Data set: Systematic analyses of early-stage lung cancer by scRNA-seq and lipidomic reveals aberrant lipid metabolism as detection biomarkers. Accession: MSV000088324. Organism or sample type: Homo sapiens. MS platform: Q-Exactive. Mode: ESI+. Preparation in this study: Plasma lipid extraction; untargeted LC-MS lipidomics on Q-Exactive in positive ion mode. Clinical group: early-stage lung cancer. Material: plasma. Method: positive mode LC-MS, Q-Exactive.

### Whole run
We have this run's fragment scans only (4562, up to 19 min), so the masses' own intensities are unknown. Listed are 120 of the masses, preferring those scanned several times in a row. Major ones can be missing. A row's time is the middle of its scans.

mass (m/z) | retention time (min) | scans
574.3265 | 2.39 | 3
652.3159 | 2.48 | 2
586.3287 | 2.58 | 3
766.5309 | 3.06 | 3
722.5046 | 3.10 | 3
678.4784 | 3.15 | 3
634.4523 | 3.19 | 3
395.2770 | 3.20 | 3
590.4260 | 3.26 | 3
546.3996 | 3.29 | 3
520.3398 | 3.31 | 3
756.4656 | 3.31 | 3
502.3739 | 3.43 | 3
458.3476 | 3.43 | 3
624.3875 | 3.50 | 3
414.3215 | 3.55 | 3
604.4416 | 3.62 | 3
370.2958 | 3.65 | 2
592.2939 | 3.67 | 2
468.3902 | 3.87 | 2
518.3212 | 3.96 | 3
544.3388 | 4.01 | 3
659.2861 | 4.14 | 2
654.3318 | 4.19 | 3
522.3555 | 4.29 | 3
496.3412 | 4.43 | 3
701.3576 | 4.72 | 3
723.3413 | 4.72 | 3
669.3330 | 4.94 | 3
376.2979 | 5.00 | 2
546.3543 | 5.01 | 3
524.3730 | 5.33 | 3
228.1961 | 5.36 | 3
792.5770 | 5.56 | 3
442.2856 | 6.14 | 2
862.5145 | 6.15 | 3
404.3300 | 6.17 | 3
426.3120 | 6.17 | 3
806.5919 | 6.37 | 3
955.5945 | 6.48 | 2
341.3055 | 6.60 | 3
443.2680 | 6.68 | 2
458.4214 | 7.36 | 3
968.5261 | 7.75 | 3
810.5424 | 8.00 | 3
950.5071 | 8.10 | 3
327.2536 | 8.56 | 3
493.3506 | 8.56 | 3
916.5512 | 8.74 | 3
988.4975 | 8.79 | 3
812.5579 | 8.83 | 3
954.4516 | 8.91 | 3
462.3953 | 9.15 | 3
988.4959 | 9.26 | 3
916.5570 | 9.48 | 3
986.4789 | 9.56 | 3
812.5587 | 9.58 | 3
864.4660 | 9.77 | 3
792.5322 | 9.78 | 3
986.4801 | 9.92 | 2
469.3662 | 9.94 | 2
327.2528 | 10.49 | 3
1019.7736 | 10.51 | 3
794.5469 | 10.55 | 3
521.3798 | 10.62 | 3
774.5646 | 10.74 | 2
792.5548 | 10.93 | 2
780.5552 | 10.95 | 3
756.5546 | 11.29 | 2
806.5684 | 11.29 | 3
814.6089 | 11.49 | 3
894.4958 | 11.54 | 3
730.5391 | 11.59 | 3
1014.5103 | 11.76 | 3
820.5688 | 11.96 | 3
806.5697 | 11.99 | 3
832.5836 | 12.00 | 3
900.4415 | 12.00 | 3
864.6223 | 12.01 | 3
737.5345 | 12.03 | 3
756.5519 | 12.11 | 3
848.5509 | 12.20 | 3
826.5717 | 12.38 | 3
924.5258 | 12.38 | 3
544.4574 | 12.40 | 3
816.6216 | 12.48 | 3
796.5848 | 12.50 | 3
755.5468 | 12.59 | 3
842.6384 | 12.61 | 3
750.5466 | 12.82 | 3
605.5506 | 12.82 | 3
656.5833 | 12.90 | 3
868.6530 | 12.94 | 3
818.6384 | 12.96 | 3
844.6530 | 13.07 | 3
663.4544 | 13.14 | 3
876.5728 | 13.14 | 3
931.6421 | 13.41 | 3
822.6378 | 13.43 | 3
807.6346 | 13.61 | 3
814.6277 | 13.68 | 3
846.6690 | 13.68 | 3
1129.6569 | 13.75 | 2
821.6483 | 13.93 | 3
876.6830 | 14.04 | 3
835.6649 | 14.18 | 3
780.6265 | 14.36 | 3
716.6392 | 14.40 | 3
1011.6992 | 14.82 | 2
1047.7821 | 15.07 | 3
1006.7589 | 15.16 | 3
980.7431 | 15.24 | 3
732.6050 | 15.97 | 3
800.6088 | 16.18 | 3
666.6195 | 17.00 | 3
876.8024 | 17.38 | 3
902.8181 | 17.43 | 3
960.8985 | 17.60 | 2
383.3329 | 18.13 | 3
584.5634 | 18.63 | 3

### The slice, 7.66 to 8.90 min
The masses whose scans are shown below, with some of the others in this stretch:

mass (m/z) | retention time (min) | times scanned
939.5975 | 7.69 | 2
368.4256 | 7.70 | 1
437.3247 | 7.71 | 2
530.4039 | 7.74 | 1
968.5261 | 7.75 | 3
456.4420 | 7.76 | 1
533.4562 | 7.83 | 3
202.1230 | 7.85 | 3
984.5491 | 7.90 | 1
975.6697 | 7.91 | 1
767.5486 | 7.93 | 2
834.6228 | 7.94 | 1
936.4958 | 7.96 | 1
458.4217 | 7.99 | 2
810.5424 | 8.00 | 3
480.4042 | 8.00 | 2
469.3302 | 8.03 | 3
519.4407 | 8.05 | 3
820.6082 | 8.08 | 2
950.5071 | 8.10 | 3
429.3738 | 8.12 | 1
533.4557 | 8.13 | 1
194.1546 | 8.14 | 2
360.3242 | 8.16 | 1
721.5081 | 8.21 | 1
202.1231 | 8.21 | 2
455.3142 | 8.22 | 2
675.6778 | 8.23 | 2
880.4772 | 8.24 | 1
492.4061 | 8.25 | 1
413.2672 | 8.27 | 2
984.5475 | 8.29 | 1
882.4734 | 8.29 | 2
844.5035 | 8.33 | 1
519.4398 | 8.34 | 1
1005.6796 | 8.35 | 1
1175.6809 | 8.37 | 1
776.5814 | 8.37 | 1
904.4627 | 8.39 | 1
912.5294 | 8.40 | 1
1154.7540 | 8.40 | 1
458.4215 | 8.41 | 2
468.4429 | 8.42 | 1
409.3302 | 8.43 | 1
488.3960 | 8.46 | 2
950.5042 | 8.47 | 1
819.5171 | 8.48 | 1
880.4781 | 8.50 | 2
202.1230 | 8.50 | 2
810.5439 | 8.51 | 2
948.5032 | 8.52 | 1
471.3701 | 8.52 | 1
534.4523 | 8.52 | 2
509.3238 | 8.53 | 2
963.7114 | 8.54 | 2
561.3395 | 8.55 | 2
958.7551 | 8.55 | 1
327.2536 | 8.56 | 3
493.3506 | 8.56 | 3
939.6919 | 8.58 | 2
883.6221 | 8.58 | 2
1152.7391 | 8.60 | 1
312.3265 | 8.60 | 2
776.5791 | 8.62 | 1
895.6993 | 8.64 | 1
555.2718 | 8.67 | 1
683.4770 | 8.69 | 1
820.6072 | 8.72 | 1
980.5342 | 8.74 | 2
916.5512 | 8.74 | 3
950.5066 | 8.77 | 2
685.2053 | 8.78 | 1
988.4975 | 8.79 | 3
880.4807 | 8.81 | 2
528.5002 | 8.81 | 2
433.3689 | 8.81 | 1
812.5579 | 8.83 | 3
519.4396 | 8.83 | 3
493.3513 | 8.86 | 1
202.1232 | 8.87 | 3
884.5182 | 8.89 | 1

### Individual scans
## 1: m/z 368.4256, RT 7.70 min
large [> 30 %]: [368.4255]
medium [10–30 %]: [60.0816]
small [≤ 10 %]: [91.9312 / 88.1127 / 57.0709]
Ion formula C25H54N+; adduct and structure open. Confidence 0.93.
Peak assignments:
  57.0709 C4H9+
  60.0816 C3H10N+
  88.1127 C5H14N+
  368.4255 C25H54N+ precursor
Ranked candidates for C25H54N [M]+:
  docosyl(trimethyl)azanium, CCCCCCCCCCCCCCCCCCCCCC[N+](C)(C)C 0.25
  something else 0.75

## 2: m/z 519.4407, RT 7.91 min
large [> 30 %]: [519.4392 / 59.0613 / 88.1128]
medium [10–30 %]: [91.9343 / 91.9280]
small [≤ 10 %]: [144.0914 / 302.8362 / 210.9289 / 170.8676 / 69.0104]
Ion formula C31H60NaO4+; adduct and structure open. Another ion of the same compound would help confirm this. Some main peaks are unassigned, so the spectrum may be mixed.

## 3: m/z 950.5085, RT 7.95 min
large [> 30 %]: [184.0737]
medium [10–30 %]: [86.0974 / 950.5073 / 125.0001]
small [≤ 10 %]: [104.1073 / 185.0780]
Low-mass fragments fit 104.1073 C5H14NO+, 86.0974 C5H12N+. No confident formula. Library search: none.

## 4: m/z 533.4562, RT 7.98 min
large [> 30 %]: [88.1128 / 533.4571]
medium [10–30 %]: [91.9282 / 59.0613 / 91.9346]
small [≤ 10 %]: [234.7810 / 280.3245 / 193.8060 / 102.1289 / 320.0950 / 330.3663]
Ion formula C32H62NaO4+; adduct and structure open. Another ion of the same compound would help confirm this. Some main peaks are unassigned, so the spectrum may be mixed.

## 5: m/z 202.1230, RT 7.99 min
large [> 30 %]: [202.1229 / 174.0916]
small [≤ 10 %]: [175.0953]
Tentatively 6-ethoxy-2,4-dimethylquinoline, CCOc1ccc2nc(C)cc(C)c2c1 (C13H15NO, [M+H]+). Confidence 0.67.
Peak assignments:
  174.0916 C11H12NO+ (loss of C2H4)
  202.1229 C13H16NO+ precursor
Ranked candidates for C13H15NO [M+H]+:
  6-ethoxy-2,4-dimethylquinoline, CCOc1ccc2nc(C)cc(C)c2c1 0.67
  something else 0.33

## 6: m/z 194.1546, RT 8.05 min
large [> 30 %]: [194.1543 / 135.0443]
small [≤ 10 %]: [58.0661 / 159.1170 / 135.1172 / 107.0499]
C12H20NO+; most likely C12H19NO as [M+H]+. No structure assigned.

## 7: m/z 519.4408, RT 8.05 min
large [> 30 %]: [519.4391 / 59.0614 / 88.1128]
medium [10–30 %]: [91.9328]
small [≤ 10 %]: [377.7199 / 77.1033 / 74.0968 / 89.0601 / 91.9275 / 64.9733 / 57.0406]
Ion formula C31H60NaO4+; adduct and structure open. Another ion of the same compound would help confirm this. Some main peaks are unassigned, so the spectrum may be mixed.

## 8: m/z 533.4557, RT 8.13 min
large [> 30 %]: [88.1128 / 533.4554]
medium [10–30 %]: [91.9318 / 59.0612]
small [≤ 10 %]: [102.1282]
Ion formula C32H62NaO4+; adduct and structure open. Another ion of the same compound would help confirm this. Some main peaks are unassigned, so the spectrum may be mixed.

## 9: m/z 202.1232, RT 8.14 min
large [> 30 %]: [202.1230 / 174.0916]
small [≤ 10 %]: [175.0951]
Tentatively 6-ethoxy-2,4-dimethylquinoline, CCOc1ccc2nc(C)cc(C)c2c1 (C13H15NO, [M+H]+). Confidence 0.67.
Peak assignments:
  174.0916 C11H12NO+ (loss of C2H4)
  202.1230 C13H16NO+ precursor
Ranked candidates for C13H15NO [M+H]+:
  6-ethoxy-2,4-dimethylquinoline, CCOc1ccc2nc(C)cc(C)c2c1 0.67
  something else 0.33

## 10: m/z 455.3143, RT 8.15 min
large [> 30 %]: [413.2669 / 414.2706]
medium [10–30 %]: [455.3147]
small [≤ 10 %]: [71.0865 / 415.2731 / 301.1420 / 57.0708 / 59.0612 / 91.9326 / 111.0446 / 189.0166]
Ion formula probably C27H44NaO4+. Confidence 0.58.
Peak assignments:
  57.0708 C4H9+
  71.0865 C5H11+
  111.0446 C6H7O2+
  189.0166 C8H6NaO4+
  301.1420 C16H22NaO4+
  413.2669 C24H38NaO4+ (loss of C3H6)
  455.3147 C27H44NaO4+ precursor
Ranked candidates for C27H44O4 [M+Na]+:
  1-O-hexadecyl 2-O-propan-2-yl benzene-1,2-dicarboxylate, CCCCCCCCCCCCCCCCOC(=O)c1ccccc1C(=O)OC(C)C 0.29
  something else 0.71

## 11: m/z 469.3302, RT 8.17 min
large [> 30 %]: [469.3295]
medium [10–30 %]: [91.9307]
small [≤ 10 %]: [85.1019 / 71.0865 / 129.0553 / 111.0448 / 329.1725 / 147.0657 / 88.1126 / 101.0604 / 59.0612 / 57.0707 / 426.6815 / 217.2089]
Ion formula probably C28H46NaO4+. Another ion of the same compound would help confirm this. Confidence 0.76.
Peak assignments:
  57.0707 C4H9+
  71.0865 C5H11+
  85.1019 C6H13+
  101.0604 C5H9O2+
  111.0448 C6H7O2+
  129.0553 C6H9O3+
  147.0657 C6H11O4+
  329.1725 C18H26NaO4+
  469.3295 C28H46NaO4+ precursor

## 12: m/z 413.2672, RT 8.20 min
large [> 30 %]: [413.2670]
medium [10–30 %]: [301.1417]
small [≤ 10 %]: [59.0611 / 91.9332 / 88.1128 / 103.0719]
Tentatively Diisooctyl phthalate, CC(C)CCCCCOC(=O)c1ccccc1C(=O)OCCCCCC(C)C or a related isomer (C24H38O4, [M+Na]+). Confidence 0.52. Likely class: Benzene and substituted derivatives.
Peak assignments:
  301.1417 C16H22NaO4+
  413.2670 C24H38NaO4+ precursor

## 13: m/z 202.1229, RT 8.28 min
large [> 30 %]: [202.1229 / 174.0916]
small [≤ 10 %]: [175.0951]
Tentatively 6-ethoxy-2,4-dimethylquinoline, CCOc1ccc2nc(C)cc(C)c2c1 (C13H15NO, [M+H]+). Confidence 0.67.
Peak assignments:
  174.0916 C11H12NO+ (loss of C2H4)
  202.1229 C13H16NO+ precursor
Ranked candidates for C13H15NO [M+H]+:
  6-ethoxy-2,4-dimethylquinoline, CCOc1ccc2nc(C)cc(C)c2c1 0.67
  something else 0.33

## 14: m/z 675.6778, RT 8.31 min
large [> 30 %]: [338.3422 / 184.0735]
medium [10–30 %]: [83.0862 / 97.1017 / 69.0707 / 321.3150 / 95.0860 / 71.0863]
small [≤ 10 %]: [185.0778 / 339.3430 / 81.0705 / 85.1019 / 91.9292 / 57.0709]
The ion at 338.3422 would be the monomer if this is a proton-bound dimer. Low-mass fragments fit 97.1017 C7H13+, 95.0860 C7H11+, 85.1019 C6H13+, 83.0862 C6H11+, 81.0705 C6H9+, 71.0863 C5H11+, 69.0707 C5H9+, 57.0709 C4H9+. No confident formula. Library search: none.

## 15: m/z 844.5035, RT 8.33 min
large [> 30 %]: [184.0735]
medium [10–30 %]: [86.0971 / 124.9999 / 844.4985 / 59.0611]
Low-mass fragments fit 86.0971 C5H12N+, 59.0611 C2H7N2+. No confident formula. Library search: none.

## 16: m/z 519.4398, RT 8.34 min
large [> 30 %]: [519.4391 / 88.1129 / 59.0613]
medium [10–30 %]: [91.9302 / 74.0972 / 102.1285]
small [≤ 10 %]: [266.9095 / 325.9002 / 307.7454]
Ion formula C31H60NaO4+; adduct and structure open. Another ion of the same compound would help confirm this. Some main peaks are unassigned, so the spectrum may be mixed.

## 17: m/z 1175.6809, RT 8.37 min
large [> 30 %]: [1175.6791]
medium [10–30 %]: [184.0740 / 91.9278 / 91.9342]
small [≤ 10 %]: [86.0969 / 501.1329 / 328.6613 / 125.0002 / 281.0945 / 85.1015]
Low-mass fragments fit 86.0969 C5H12N+, 85.1015 C6H13+. No confident formula. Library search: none.

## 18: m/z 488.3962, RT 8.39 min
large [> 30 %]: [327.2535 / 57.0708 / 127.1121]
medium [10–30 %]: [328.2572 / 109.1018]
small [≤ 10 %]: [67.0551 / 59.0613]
Ion formula probably C27H54NO6+.
Peak assignments:
  57.0708 C4H9+
  67.0551 C5H7+
  109.1018 C8H13+
  127.1121 C8H15O+
  327.2535 C19H35O4+

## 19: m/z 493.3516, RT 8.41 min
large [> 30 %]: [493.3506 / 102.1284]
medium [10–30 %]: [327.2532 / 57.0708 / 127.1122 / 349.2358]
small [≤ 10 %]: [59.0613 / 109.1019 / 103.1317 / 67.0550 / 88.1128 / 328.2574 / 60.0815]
Ion formula C27H50NaO6+; adduct and structure open. Confidence 1.00.
Peak assignments:
  57.0708 C4H9+
  67.0550 C5H7+
  109.1019 C8H13+
  127.1122 C8H15O+
  349.2358 C19H34NaO4+
  493.3506 C27H50NaO6+ precursor

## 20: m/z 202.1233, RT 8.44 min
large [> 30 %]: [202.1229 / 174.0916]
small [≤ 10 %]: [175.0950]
Tentatively 6-ethoxy-2,4-dimethylquinoline, CCOc1ccc2nc(C)cc(C)c2c1 (C13H15NO, [M+H]+). Confidence 0.66.
Peak assignments:
  174.0916 C11H12NO+ (loss of C2H4)
  202.1229 C13H16NO+ precursor
Ranked candidates for C13H15NO [M+H]+:
  6-ethoxy-2,4-dimethylquinoline, CCOc1ccc2nc(C)cc(C)c2c1 0.66
  something else 0.34

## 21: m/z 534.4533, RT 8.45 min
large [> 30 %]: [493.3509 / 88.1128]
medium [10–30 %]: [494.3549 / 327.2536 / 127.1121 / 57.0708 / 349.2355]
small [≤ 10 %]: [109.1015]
Low-mass fragments fit 88.1128 C5H14N+, 57.0708 C4H9+. No confident formula. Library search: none.

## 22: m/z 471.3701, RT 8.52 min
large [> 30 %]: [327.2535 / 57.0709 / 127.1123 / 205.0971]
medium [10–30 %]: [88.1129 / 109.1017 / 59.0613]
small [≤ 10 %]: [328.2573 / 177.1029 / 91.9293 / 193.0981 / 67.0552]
Ion formula probably C27H51O6+.
Peak assignments:
  57.0709 C4H9+
  67.0552 C5H7+
  109.1017 C8H13+
  127.1123 C8H15O+
  327.2535 C19H35O4+

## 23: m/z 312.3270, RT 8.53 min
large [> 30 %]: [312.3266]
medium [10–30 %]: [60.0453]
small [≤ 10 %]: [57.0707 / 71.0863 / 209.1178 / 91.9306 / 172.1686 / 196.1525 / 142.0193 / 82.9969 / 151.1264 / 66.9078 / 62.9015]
Ion formula probably C20H42NO+. A better scan would help confirm this. Confidence 0.87.
Peak assignments:
  57.0707 C4H9+
  60.0453 C2H6NO+
  71.0863 C5H11+
  312.3266 C20H42NO+ precursor
Ranked candidates for C20H41NO [M+H]+:
  N-octadecylacetamide, CCCCCCCCCCCCCCCCCCNC(C)=O 0.07
  4-hexadecylmorpholine, CCCCCCCCCCCCCCCCN1CCOCC1 0.04
  something else 0.89

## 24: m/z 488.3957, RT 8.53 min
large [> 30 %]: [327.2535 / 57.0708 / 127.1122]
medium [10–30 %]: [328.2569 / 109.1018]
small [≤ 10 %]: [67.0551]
Ion formula probably C27H54NO6+.
Peak assignments:
  57.0708 C4H9+
  67.0551 C5H7+
  109.1018 C8H13+
  127.1122 C8H15O+
  327.2535 C19H35O4+

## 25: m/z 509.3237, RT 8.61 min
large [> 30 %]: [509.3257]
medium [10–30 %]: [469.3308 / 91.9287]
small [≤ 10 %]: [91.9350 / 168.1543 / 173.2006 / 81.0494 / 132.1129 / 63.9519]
Ion formula C27H50KO6+; adduct and structure open. Another ion of the same compound would help confirm this.

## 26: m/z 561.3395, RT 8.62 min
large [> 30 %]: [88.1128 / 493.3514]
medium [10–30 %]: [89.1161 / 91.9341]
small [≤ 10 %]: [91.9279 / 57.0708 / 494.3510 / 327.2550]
Low-mass fragments fit 88.1128 C5H14N+, 57.0708 C4H9+. No confident formula. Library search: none.

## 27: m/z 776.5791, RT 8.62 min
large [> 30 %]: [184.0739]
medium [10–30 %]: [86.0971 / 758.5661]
Likely the lipid PC 34:1;O (C42H82NO9P, [M+H]+). Confidence 0.72.
Peak assignments:
  86.0971 C5H12N+
  184.0739 C5H15NO4P+

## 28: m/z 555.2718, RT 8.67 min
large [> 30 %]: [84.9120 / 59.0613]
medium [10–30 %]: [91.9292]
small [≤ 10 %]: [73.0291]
Low-mass fragments fit 73.0291 C3H5O2+, 59.0613 C2H7N2+. No confident formula. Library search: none.

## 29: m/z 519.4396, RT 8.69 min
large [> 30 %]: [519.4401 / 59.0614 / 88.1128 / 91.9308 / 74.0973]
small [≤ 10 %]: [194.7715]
Ion formula C31H60NaO4+; adduct and structure open. Another ion of the same compound would help confirm this. Some main peaks are unassigned, so the spectrum may be mixed.

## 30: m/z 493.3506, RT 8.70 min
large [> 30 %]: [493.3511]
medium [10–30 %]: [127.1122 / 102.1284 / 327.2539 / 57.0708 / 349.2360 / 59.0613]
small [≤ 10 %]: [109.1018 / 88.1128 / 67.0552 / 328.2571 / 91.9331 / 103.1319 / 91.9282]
Ion formula probably C27H50NaO6+.
Peak assignments:
  57.0708 C4H9+
  67.0552 C5H7+
  109.1018 C8H13+
  127.1122 C8H15O+
  349.2360 C19H34NaO4+
  493.3511 C27H50NaO6+ precursor

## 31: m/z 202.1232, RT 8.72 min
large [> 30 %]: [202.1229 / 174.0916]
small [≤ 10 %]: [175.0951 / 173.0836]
Tentatively 6-ethoxy-2,4-dimethylquinoline, CCOc1ccc2nc(C)cc(C)c2c1 (C13H15NO, [M+H]+). Confidence 0.66.
Peak assignments:
  174.0916 C11H12NO+ (loss of C2H4)
  202.1229 C13H16NO+ precursor
Ranked candidates for C13H15NO [M+H]+:
  6-ethoxy-2,4-dimethylquinoline, CCOc1ccc2nc(C)cc(C)c2c1 0.66
  something else 0.34

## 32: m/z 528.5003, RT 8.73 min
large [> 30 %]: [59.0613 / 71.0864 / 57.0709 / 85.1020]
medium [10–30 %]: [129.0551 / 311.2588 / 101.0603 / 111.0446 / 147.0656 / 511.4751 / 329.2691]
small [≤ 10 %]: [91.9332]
C32H66NO4+; most likely C32H62O4 as [M+NH4]+. No structure assigned. Confidence 0.91.
Peak assignments:
  57.0709 C4H9+
  71.0864 C5H11+
  85.1020 C6H13+
  101.0603 C5H9O2+
  111.0446 C6H7O2+
  129.0551 C6H9O3+
  147.0656 C6H11O4+
  329.2691 C19H37O4+
  511.4751 C32H63O4+ (loss of NH3)
Ranked candidates for C32H62O4 [M+NH4]+:
  bis(11-methyldodecyl) hexanedioate, CC(C)CCCCCCCCCCOC(=O)CCCCC(=O)OCCCCCCCCCCC(C)C 0.16
  ditridecyl hexanedioate, CCCCCCCCCCCCCOC(=O)CCCCC(=O)OCCCCCCCCCCCCC 0.12
  something else 0.72

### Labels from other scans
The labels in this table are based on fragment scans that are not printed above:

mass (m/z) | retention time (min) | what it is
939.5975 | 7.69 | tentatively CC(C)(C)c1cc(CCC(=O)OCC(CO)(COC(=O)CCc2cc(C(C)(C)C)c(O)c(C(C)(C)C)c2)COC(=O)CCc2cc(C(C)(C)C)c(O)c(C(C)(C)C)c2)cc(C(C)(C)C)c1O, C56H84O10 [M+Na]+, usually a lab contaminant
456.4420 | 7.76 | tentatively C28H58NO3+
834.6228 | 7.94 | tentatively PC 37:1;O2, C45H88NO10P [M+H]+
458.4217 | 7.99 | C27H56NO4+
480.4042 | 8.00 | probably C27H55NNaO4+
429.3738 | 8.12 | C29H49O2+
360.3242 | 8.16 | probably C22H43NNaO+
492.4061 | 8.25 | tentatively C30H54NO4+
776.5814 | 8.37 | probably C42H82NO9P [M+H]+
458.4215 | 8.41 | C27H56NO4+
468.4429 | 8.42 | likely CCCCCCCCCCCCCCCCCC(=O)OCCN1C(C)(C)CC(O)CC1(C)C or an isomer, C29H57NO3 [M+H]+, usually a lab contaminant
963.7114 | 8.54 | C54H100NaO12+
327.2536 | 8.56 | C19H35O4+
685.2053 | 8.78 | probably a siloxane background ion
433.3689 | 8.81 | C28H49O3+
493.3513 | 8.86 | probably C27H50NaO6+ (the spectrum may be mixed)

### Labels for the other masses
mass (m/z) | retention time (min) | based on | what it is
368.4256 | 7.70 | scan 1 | C25H54N+
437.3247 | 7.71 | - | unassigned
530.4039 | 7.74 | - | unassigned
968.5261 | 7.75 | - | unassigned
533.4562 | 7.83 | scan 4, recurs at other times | probably C32H62NaO4+ (the spectrum may be mixed) (perhaps background, or a peak's tail)
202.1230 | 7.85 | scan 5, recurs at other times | tentatively 6-ethoxy-2,4-dimethylquinoline, C13H15NO [M+H]+ (perhaps background, or a peak's tail)
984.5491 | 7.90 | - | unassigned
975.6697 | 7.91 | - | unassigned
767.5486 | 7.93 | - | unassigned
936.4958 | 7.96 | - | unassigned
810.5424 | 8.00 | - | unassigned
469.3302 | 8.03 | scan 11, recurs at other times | tentatively C28H46NaO4+ (perhaps background, or a peak's tail)
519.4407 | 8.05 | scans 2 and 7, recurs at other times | probably C31H60NaO4+ (the spectrum may be mixed) (perhaps background, or a peak's tail)
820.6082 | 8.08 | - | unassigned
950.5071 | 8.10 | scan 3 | unassigned
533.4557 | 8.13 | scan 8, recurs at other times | probably C32H62NaO4+ (the spectrum may be mixed) (perhaps background, or a peak's tail)
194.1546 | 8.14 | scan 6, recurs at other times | probably C12H19NO [M+H]+ (perhaps background, or a peak's tail)
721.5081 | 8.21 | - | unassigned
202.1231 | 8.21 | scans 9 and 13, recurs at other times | tentatively 6-ethoxy-2,4-dimethylquinoline, C13H15NO [M+H]+ (perhaps background, or a peak's tail)
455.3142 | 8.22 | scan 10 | tentatively C27H44NaO4+
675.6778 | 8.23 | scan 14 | unassigned
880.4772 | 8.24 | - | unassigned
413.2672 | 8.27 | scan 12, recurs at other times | tentatively Diisooctyl phthalate or an isomer, C24H38O4 [M+Na]+, usually a lab contaminant (perhaps background, or a peak's tail)
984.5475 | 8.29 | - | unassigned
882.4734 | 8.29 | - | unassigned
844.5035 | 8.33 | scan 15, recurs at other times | unassigned (perhaps background, or a peak's tail)
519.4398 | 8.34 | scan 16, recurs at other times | probably C31H60NaO4+ (the spectrum may be mixed) (perhaps background, or a peak's tail)
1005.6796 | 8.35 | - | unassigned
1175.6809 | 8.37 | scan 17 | unassigned
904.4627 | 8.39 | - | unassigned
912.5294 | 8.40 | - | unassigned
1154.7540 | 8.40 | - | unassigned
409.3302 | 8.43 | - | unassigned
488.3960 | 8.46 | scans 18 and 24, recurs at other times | tentatively C27H54NO6+ (perhaps background, or a peak's tail)
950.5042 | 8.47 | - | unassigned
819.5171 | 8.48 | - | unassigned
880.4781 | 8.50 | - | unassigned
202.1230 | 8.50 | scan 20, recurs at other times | tentatively 6-ethoxy-2,4-dimethylquinoline, C13H15NO [M+H]+ (perhaps background, or a peak's tail)
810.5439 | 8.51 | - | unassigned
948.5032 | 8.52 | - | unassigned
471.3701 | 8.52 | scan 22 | tentatively C27H51O6+
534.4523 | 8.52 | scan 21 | unassigned
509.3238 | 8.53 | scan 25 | probably C27H50KO6+
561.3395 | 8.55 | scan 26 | unassigned
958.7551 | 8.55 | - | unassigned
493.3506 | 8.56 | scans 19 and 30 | C27H50NaO6+
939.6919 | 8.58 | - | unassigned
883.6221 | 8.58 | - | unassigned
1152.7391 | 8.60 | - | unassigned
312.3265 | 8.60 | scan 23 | tentatively C20H42NO+
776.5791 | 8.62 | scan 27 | likely PC 34:1;O, C42H82NO9P [M+H]+
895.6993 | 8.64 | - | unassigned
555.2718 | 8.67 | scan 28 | unassigned
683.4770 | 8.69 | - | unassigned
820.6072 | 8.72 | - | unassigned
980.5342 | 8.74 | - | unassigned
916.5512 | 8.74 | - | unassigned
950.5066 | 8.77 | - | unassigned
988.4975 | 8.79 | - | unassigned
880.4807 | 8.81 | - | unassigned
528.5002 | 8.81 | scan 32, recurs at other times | probably C32H62O4 [M+NH4]+ (perhaps background, or a peak's tail)
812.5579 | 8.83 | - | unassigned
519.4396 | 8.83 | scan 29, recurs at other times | probably C31H60NaO4+ (the spectrum may be mixed) (perhaps background, or a peak's tail)
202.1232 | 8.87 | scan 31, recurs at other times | tentatively 6-ethoxy-2,4-dimethylquinoline, C13H15NO [M+H]+ (perhaps background, or a peak's tail)
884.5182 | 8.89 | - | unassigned